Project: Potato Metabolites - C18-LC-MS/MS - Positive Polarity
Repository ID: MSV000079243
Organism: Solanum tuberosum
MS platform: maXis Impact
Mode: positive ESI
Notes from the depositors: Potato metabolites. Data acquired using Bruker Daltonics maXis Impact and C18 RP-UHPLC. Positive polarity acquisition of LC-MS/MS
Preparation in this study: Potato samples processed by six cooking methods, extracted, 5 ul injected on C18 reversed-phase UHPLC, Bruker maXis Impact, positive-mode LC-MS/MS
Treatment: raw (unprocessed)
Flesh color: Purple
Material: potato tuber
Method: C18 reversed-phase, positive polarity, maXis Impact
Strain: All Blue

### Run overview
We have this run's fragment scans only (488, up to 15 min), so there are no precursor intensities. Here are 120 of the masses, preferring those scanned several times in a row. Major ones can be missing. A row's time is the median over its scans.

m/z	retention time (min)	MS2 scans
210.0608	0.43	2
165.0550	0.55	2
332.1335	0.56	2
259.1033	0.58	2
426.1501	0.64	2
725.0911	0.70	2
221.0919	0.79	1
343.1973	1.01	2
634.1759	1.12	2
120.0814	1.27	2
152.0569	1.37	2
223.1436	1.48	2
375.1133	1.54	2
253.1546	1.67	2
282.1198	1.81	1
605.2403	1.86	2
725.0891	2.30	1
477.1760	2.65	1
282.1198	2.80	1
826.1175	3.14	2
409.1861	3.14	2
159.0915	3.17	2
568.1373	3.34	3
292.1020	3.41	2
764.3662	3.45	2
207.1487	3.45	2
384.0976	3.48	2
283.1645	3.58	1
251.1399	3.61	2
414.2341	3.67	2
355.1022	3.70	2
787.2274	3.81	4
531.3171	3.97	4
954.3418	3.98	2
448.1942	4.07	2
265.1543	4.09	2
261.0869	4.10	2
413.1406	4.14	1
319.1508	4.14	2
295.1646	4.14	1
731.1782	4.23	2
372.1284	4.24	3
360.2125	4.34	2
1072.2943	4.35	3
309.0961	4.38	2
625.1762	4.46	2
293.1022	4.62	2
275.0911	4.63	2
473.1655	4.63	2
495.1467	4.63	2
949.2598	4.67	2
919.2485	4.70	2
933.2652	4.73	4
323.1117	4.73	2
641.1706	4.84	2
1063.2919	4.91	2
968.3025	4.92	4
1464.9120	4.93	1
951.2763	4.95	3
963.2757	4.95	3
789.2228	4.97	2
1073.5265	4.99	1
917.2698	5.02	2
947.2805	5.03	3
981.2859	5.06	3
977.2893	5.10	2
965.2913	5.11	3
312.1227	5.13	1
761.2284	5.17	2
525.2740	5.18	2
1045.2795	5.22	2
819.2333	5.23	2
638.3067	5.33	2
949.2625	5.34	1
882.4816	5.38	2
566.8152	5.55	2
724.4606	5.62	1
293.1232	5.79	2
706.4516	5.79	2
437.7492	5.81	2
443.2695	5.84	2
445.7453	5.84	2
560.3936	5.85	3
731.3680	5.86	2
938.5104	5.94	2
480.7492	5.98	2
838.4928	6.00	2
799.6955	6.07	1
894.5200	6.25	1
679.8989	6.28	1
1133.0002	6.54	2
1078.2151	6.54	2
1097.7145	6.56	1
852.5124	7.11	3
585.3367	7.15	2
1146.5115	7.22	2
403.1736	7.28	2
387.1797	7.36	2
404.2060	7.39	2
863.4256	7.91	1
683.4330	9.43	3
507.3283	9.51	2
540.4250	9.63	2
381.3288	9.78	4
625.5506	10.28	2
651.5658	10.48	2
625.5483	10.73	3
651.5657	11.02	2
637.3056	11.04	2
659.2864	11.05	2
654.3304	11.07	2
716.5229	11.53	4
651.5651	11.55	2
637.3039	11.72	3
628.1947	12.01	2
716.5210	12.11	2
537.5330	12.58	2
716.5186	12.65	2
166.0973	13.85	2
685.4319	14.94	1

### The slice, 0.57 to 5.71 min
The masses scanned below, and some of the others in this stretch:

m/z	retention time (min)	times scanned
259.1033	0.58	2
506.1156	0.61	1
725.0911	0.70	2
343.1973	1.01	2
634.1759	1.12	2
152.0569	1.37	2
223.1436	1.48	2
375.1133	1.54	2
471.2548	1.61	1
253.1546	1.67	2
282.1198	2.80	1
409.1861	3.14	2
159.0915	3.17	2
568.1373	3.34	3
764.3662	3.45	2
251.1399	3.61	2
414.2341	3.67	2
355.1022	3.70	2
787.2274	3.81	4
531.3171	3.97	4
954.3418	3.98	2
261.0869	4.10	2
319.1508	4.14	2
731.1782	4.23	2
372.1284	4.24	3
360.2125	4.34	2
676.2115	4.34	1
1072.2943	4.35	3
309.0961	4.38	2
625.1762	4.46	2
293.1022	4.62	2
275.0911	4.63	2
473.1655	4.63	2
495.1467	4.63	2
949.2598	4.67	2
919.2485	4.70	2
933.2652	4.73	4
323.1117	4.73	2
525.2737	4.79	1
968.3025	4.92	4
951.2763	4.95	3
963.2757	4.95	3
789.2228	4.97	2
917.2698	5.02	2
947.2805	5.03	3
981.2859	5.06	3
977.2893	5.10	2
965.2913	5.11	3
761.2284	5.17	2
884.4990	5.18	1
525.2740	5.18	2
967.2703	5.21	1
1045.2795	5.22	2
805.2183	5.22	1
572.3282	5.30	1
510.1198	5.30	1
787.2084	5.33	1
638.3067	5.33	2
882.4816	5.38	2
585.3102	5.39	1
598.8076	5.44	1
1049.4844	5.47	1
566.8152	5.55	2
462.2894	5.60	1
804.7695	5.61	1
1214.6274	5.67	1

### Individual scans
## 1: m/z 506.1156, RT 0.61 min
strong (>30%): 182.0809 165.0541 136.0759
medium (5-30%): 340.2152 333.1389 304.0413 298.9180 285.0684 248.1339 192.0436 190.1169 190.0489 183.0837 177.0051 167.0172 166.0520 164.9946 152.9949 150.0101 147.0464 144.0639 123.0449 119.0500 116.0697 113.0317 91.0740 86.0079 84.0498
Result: Small ions: 136.0759 C8H10NO+, 123.0449 C7H7O2+, 116.0697 C5H10NO2+. No formula scored well. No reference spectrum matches.

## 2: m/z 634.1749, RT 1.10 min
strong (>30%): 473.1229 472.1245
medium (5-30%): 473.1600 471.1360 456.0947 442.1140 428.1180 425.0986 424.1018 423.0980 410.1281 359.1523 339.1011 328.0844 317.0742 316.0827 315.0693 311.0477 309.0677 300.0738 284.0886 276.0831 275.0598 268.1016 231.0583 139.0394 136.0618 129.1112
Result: Losses from the precursor: C6H10O5 to 472.1245. Small ions: 139.0394 C7H7O3+. No formula scored well. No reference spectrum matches.

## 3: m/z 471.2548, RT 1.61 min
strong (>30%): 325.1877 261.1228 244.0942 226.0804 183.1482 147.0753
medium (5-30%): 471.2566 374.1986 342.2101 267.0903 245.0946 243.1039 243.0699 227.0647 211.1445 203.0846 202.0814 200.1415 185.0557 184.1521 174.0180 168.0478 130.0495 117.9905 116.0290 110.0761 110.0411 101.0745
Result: Losses from the precursor: C5H7NO3 to 342.2101. Small ions: 147.0753 C5H11N2O3+, 130.0495 C5H8NO3+. No formula scored well. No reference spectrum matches.

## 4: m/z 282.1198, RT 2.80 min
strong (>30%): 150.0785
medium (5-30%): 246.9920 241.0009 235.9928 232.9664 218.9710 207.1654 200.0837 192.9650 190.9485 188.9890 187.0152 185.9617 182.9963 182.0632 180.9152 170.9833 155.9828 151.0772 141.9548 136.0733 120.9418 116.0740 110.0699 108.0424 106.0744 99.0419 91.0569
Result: Ion formula probably C11H16N5O4+. Confidence 0.73.
Peak assignments: 150.0785 C8H10N2O+•

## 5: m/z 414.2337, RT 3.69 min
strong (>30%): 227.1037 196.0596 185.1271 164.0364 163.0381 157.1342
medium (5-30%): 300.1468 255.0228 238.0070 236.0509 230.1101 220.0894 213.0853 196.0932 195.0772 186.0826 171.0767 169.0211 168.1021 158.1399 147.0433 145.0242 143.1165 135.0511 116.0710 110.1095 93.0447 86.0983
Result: Ion C18H32N5O6+, likely [M+H]+ of C18H31N5O6; structure open. A better scan would help confirm this. Confidence 0.92.
Ranked candidates for C18H31N5O6 [M+H]+: 6% CC(C)CC(N)C(=O)NC(C)C(=O)NC(CC(N)=O)C(=O)N1CCCC1C(=O)O (in silico); 4% CCC(C)C(N)C(=O)NC(C)C(=O)NC(CC(N)=O)C(=O)N1CCCC1C(=O)O (in silico); 90% not listed
Peak assignments: 227.1037 C10H15N2O4+; 196.0932 C5H14N3O5+; 196.0596 C9H10NO4+; 195.0772 C9H11N2O3+; 171.0767 C7H11N2O3+; 168.1021 C9H14NO2+; 163.0381 C9H7O3+; 158.1399 C6H16N5+; 157.1342 C8H17N2O+; 147.0433 C9H7O2+; 145.0242 C4H5N2O4+; 116.0710 C5H10NO2+; 93.0447 C5H5N2+

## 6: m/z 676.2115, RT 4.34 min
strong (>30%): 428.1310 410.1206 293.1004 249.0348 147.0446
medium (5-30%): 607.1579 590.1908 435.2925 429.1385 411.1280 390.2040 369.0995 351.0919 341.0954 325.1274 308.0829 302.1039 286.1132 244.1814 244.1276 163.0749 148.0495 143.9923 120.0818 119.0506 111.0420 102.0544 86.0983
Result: Small ions: 120.0818 C8H10N+, 102.0544 C4H8NO2+. No formula scored well. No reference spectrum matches.

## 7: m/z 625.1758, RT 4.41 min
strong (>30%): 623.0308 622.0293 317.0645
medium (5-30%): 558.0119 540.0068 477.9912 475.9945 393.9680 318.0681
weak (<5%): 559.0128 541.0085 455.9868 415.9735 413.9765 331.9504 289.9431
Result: Composition C28H33O16+; not identified further. Some main peaks are unassigned, so the spectrum may be mixed.

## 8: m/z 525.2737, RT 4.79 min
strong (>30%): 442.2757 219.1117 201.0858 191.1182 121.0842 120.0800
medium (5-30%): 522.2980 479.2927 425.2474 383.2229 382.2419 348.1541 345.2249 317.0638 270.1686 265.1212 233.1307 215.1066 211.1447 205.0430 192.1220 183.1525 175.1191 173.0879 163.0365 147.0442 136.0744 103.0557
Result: Small ions: 120.0800 C8H10N+. No formula scored well. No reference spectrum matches.

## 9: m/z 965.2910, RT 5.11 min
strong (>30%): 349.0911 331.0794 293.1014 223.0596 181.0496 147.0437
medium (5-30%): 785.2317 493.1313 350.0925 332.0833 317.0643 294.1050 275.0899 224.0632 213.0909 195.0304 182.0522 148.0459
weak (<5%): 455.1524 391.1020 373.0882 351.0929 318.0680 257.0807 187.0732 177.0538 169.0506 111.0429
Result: Ion C44H53O24+, likely [M+H]+ of C44H52O24; structure open. Confidence 0.87.
Peak assignments: 493.1313 C23H25O12+; 349.0911 C17H17O8+; 331.0794 C17H15O7+; 317.0643 C16H13O7+; 293.1014 C15H17O6+; 275.0899 C15H15O5+; 223.0596 C11H11O5+; 213.0909 C14H13O2+; 181.0496 C9H9O4+; 147.0437 C9H7O2+

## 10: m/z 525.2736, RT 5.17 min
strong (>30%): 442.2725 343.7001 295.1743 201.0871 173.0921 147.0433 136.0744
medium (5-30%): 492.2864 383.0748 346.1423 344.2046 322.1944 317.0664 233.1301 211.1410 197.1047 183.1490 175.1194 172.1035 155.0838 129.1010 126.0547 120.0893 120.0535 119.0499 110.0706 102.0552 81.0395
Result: Losses from the precursor: C8H13NO5 to 322.1944. Small ions: 110.0706 C5H8N3+, 102.0552 C4H8NO2+. No formula scored well. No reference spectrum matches.

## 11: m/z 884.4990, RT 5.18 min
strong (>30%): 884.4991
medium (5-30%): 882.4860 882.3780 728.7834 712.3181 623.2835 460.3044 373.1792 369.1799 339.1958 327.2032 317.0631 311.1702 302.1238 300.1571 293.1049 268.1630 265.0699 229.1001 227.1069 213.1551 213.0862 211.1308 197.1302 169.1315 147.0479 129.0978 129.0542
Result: Ion formula probably C45H74NO16+. Confidence 0.66.
Peak assignments: 884.4991 precursor; 712.3181 C34H50NO15+; 460.3044 C27H42NO5+; 373.1792 C25H25O3+; 369.1799 C18H27NO7+•; 339.1958 C22H27O3+; 317.0631 C16H13O7+; 311.1702 C13H27O8+; 302.1238 C13H20NO7+; 300.1571 C18H22NO3+; 293.1049 C18H15NO3+•; 265.0699 C13H13O6+; 229.1001 C18H13+; 227.1069 C15H15O2+; 129.0542 C6H9O3+

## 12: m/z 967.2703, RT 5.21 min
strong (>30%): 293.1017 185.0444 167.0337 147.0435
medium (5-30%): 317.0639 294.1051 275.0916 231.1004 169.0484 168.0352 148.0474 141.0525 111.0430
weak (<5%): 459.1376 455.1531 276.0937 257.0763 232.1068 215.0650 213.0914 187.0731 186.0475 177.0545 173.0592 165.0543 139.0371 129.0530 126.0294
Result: Ion formula probably C43H51O25+. This spectrum alone may not be enough to confirm it. Confidence 0.58.
Peak assignments: 317.0639 C16H13O7+; 293.1017 C15H17O6+; 275.0916 C15H15O5+; 231.1004 C14H15O3+; 185.0444 C8H9O5+; 169.0484 C8H9O4+; 167.0337 C8H7O4+; 147.0435 C9H7O2+; 111.0430 C6H7O2+

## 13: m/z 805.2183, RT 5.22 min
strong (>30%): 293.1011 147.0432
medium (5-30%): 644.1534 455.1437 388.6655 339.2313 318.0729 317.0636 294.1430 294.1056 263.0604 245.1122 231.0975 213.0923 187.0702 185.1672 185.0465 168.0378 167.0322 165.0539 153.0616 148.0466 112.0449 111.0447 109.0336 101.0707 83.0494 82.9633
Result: Small ions: 111.0447 C6H7O2+, 101.0707 C4H9N2O+. No formula scored well. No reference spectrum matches.

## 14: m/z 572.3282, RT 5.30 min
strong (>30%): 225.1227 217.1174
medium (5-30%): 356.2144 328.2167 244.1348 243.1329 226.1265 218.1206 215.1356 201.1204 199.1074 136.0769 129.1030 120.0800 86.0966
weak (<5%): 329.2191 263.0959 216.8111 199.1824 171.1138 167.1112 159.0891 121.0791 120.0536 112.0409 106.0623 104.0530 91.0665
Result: Ion C26H46N5O9+, likely [M+H]+ of C26H45N5O9; structure open. Confidence 0.78.
Peak assignments: 356.2144 C12H30N5O7+; 328.2167 C11H30N5O6+; 243.1329 C11H19N2O4+; 225.1227 C11H17N2O3+; 217.1174 C9H17N2O4+; 199.1074 C9H15N2O3+; 129.1030 C6H13N2O+; 120.0800 C8H10N+; 86.0966 C5H12N+

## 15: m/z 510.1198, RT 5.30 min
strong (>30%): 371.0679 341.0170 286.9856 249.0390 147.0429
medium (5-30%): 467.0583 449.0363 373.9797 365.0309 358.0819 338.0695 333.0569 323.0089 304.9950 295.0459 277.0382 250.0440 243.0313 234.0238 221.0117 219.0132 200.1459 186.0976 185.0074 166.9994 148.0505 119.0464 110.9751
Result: Candidate ion formulas, none certain: C24H25NNaO8S+, score 0.10. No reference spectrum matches.

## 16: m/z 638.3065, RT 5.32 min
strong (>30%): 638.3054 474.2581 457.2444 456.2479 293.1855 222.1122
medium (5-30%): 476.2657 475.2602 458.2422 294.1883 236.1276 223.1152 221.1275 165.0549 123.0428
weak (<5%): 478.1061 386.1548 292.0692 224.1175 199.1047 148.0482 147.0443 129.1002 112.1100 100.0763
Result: [M+H]+ of C34H43N3O9; best candidate, uncertain: O=C(CCc1ccc(O)c(O)c1)NCCCCN(CCCNC(=O)CCc1ccc(O)c(O)c1)C(=O)CCc1ccc(O)c(O)c1. Confidence 0.59.
Ranked candidates for C34H43N3O9 [M+H]+: 59% O=C(CCc1ccc(O)c(O)c1)NCCCCN(CCCNC(=O)CCc1ccc(O)c(O)c1)C(=O)CCc1ccc(O)c(O)c1; 41% not listed
Peak assignments: 638.3054 precursor; 474.2581 C25H36N3O6+; 458.2422 C28H32N3O3+; 456.2479 C25H34N3O5+; 293.1855 C16H25N2O3+; 236.1276 C13H18NO3+; 222.1122 C12H16NO3+; 221.1275 C12H17N2O2+; 165.0549 C9H9O3+

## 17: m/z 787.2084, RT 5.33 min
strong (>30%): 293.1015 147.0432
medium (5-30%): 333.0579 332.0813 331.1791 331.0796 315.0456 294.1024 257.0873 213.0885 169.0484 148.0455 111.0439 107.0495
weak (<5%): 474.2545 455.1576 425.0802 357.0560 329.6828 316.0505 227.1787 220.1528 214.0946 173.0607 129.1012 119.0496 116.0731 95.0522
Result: Ion formula probably C37H39O19+. Confidence 0.82.
Peak assignments: 333.0579 C16H13O8+; 331.0796 C17H15O7+; 293.1015 C15H17O6+; 257.0873 C8H17O9+; 227.1787 C17H23+; 169.0484 C8H9O4+; 147.0432 C9H7O2+; 119.0496 C8H7O+; 111.0439 C6H7O2+; 107.0495 C7H7O+

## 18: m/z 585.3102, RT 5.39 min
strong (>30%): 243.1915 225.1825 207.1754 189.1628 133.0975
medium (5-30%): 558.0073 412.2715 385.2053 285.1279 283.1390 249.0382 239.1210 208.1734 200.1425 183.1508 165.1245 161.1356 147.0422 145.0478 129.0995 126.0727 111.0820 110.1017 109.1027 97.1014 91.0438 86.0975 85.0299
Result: Small ions: 97.1014 C7H13+, 86.0975 C5H12N+. No formula scored well. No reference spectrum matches.

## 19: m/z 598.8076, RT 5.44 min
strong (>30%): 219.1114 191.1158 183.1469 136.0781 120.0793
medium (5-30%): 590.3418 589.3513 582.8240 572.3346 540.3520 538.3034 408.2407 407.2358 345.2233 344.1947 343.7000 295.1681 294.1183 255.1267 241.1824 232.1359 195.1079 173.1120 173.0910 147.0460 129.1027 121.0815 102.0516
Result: Small ions: 129.1027 C6H13N2O+. No formula scored well. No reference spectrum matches.

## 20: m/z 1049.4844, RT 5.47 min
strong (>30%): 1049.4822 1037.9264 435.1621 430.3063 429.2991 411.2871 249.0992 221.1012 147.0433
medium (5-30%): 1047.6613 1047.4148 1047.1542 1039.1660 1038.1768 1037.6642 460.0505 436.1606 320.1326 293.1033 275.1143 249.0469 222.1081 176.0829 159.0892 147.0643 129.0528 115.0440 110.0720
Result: No formula scored well. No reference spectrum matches.

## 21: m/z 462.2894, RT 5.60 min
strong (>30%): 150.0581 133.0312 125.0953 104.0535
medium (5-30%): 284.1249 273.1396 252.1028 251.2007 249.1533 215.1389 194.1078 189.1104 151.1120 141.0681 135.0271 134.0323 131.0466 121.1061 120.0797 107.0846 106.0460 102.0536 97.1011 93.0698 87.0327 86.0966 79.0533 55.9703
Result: Ion formula probably C23H44NO6S+. A better scan would help confirm this. Confidence 0.75.
Peak assignments: 251.2007 C16H27O2+; 151.1120 C10H15O+; 150.0581 C5H12NO2S+; 135.0271 C8H7S+; 133.0312 C5H9O2S+; 125.0953 C8H13O+; 120.0797 C8H10N+; 107.0846 C8H11+; 104.0535 C4H10NS+; 97.1011 C7H13+; 93.0698 C7H9+; 86.0966 C5H12N+; 79.0533 C6H7+

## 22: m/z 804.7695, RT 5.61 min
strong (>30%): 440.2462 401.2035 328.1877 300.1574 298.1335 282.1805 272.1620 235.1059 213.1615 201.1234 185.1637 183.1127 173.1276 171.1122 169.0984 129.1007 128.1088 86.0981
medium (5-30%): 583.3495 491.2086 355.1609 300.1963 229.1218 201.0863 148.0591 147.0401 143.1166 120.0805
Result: Small ions: 120.0805 C8H10N+. No formula scored well. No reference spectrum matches.

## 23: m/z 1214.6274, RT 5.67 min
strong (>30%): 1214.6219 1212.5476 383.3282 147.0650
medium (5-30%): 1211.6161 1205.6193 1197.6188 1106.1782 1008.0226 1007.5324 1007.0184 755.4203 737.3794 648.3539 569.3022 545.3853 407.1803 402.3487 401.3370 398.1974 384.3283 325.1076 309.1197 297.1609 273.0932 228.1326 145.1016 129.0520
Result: Ion formula probably C57H97O27+. The selected precursor is its M+1 isotope peak.

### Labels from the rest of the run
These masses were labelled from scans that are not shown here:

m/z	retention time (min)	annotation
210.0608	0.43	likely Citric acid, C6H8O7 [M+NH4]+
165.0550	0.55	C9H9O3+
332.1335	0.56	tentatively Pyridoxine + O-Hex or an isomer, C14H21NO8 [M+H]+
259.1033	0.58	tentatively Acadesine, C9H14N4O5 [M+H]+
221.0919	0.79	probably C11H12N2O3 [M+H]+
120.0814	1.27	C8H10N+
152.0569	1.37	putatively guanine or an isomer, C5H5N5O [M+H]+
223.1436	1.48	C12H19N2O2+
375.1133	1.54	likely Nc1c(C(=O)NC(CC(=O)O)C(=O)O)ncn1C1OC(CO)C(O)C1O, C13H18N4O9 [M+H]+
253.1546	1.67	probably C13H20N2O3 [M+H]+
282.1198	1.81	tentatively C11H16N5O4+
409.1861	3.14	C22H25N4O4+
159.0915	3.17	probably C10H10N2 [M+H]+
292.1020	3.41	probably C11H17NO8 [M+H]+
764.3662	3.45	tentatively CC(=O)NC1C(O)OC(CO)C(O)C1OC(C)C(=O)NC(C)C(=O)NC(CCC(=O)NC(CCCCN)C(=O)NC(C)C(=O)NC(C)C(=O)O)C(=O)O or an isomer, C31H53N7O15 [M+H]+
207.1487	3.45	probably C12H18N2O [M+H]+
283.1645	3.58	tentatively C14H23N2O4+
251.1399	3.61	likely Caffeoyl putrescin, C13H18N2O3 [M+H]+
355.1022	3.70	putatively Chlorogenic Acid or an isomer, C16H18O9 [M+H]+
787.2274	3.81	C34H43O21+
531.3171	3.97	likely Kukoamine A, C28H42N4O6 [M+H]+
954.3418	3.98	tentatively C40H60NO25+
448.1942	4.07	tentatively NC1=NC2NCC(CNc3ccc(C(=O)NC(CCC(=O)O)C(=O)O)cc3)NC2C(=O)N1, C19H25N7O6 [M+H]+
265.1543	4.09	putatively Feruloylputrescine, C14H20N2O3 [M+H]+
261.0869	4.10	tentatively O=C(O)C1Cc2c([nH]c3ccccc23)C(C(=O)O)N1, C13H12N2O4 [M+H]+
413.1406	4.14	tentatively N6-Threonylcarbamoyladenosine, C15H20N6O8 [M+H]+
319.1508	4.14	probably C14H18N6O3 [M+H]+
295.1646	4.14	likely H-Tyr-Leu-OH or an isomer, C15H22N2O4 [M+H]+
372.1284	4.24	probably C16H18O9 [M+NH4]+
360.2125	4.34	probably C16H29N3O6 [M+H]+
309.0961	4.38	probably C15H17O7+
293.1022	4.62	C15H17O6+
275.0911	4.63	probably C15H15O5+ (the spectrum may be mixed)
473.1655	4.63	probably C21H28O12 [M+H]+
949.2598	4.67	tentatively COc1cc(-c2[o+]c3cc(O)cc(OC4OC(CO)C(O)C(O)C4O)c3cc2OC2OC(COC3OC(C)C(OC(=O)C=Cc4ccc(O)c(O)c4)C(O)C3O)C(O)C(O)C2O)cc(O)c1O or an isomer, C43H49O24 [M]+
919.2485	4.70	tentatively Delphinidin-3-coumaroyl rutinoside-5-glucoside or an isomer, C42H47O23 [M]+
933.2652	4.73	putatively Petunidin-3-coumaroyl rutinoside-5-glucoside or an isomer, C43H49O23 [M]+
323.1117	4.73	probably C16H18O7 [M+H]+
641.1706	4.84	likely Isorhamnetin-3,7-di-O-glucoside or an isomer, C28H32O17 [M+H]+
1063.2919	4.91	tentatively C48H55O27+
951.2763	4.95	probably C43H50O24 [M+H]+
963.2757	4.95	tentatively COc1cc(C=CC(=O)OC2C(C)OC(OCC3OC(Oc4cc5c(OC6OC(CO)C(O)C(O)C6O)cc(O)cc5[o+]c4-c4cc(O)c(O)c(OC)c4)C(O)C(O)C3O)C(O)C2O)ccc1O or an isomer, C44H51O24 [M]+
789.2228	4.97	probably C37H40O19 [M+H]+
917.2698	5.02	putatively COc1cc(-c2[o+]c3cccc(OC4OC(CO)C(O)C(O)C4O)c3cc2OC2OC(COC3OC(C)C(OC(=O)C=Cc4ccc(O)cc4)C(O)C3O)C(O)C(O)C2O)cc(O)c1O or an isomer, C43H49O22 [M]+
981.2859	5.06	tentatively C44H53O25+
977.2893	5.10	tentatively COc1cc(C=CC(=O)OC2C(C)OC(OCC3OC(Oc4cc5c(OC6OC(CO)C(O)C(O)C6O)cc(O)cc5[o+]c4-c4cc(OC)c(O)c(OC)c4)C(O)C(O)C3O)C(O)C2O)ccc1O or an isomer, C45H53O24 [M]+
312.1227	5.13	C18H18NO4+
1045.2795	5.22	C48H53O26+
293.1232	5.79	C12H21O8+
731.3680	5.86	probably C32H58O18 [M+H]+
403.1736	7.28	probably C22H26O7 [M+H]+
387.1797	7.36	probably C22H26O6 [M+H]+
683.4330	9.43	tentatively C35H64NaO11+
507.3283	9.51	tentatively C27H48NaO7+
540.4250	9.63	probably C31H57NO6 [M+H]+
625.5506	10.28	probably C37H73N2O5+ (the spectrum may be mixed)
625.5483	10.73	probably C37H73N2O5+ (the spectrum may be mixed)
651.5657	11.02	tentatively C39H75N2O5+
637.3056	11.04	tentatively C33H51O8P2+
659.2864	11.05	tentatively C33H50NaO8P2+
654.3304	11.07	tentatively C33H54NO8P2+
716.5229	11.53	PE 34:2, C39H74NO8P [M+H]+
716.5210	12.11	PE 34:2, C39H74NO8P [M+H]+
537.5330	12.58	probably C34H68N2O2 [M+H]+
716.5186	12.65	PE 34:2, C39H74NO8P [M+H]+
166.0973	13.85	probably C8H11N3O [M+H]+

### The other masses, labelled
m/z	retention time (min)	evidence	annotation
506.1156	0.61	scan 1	not assigned
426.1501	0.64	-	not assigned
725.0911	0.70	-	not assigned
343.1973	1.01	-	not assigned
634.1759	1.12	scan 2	not assigned
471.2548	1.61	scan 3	not assigned
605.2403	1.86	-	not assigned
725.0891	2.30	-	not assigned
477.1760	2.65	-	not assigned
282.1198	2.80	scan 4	tentatively C11H16N5O4+
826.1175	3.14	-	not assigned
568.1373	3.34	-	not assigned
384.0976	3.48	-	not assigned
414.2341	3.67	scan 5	probably C18H31N5O6 [M+H]+
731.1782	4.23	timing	probably [2M+Na]+ of the molecule that gives 372.1284 (C16H18O9)
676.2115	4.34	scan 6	not assigned
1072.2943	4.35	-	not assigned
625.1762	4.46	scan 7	probably C28H33O16+ (the spectrum may be mixed)
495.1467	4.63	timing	probably [M+Na]+ of the molecule that gives 473.1655 (C21H28O12)
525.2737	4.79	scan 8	not assigned
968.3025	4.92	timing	probably [M+NH4]+ of the molecule that gives 951.2763 (C43H50O24)
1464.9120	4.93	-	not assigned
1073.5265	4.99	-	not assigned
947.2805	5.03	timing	probably [M+H-H2O]+ of the molecule that gives 965.2913 (C44H52O24)
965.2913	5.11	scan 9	probably C44H52O24 [M+H]+
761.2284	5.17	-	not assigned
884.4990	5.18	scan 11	tentatively C45H74NO16+
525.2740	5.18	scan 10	not assigned
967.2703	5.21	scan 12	tentatively C43H51O25+
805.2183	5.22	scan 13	not assigned
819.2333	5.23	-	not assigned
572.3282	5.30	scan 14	probably C26H45N5O9 [M+H]+
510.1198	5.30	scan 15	not assigned
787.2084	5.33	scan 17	tentatively C37H39O19+
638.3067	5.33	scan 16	tentatively O=C(CCc1ccc(O)c(O)c1)NCCCCN(CCCNC(=O)CCc1ccc(O)c(O)c1)C(=O)CCc1ccc(O)c(O)c1, C34H43N3O9 [M+H]+
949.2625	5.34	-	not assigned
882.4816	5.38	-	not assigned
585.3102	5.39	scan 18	not assigned
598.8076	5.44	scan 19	not assigned
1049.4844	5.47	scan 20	not assigned
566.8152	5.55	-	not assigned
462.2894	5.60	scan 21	tentatively C23H44NO6S+
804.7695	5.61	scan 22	not assigned
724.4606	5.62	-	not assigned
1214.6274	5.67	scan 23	perhaps an isotope peak of C57H97O27+
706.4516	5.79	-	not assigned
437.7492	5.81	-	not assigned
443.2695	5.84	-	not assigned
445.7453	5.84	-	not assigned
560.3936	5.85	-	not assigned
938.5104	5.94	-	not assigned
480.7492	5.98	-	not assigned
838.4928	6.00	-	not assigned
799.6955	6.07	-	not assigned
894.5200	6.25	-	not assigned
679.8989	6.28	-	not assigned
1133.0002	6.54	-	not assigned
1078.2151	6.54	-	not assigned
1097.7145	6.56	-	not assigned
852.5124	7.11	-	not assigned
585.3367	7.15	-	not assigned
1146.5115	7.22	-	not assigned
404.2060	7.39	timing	probably [M+NH4]+ of the molecule that gives 387.1797 (C22H26O6)
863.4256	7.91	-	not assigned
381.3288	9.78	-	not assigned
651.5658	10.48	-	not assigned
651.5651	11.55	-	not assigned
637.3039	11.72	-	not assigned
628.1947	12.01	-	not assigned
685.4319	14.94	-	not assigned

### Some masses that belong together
- At 4.24 min, 2 masses probably come from one molecule, C16H18O9: 372.1284 [M+NH4]+ and 731.1782 [2M+Na]+.
- At 4.63 min, 2 masses probably come from one molecule, C21H28O12: 473.1655 [M+H]+ and 495.1467 [M+Na]+.
- At 4.95 min, 2 masses probably come from one molecule, C43H50O24: 951.2763 [M+H]+ and 968.3025 [M+NH4]+.
- At 5.11 min, 2 masses probably come from one molecule, C44H52O24: 965.2913 [M+H]+ and 947.2805 [M+H-H2O]+.
- At 7.36 min, 2 masses probably come from one molecule, C22H26O6: 387.1797 [M+H]+ and 404.2060 [M+NH4]+.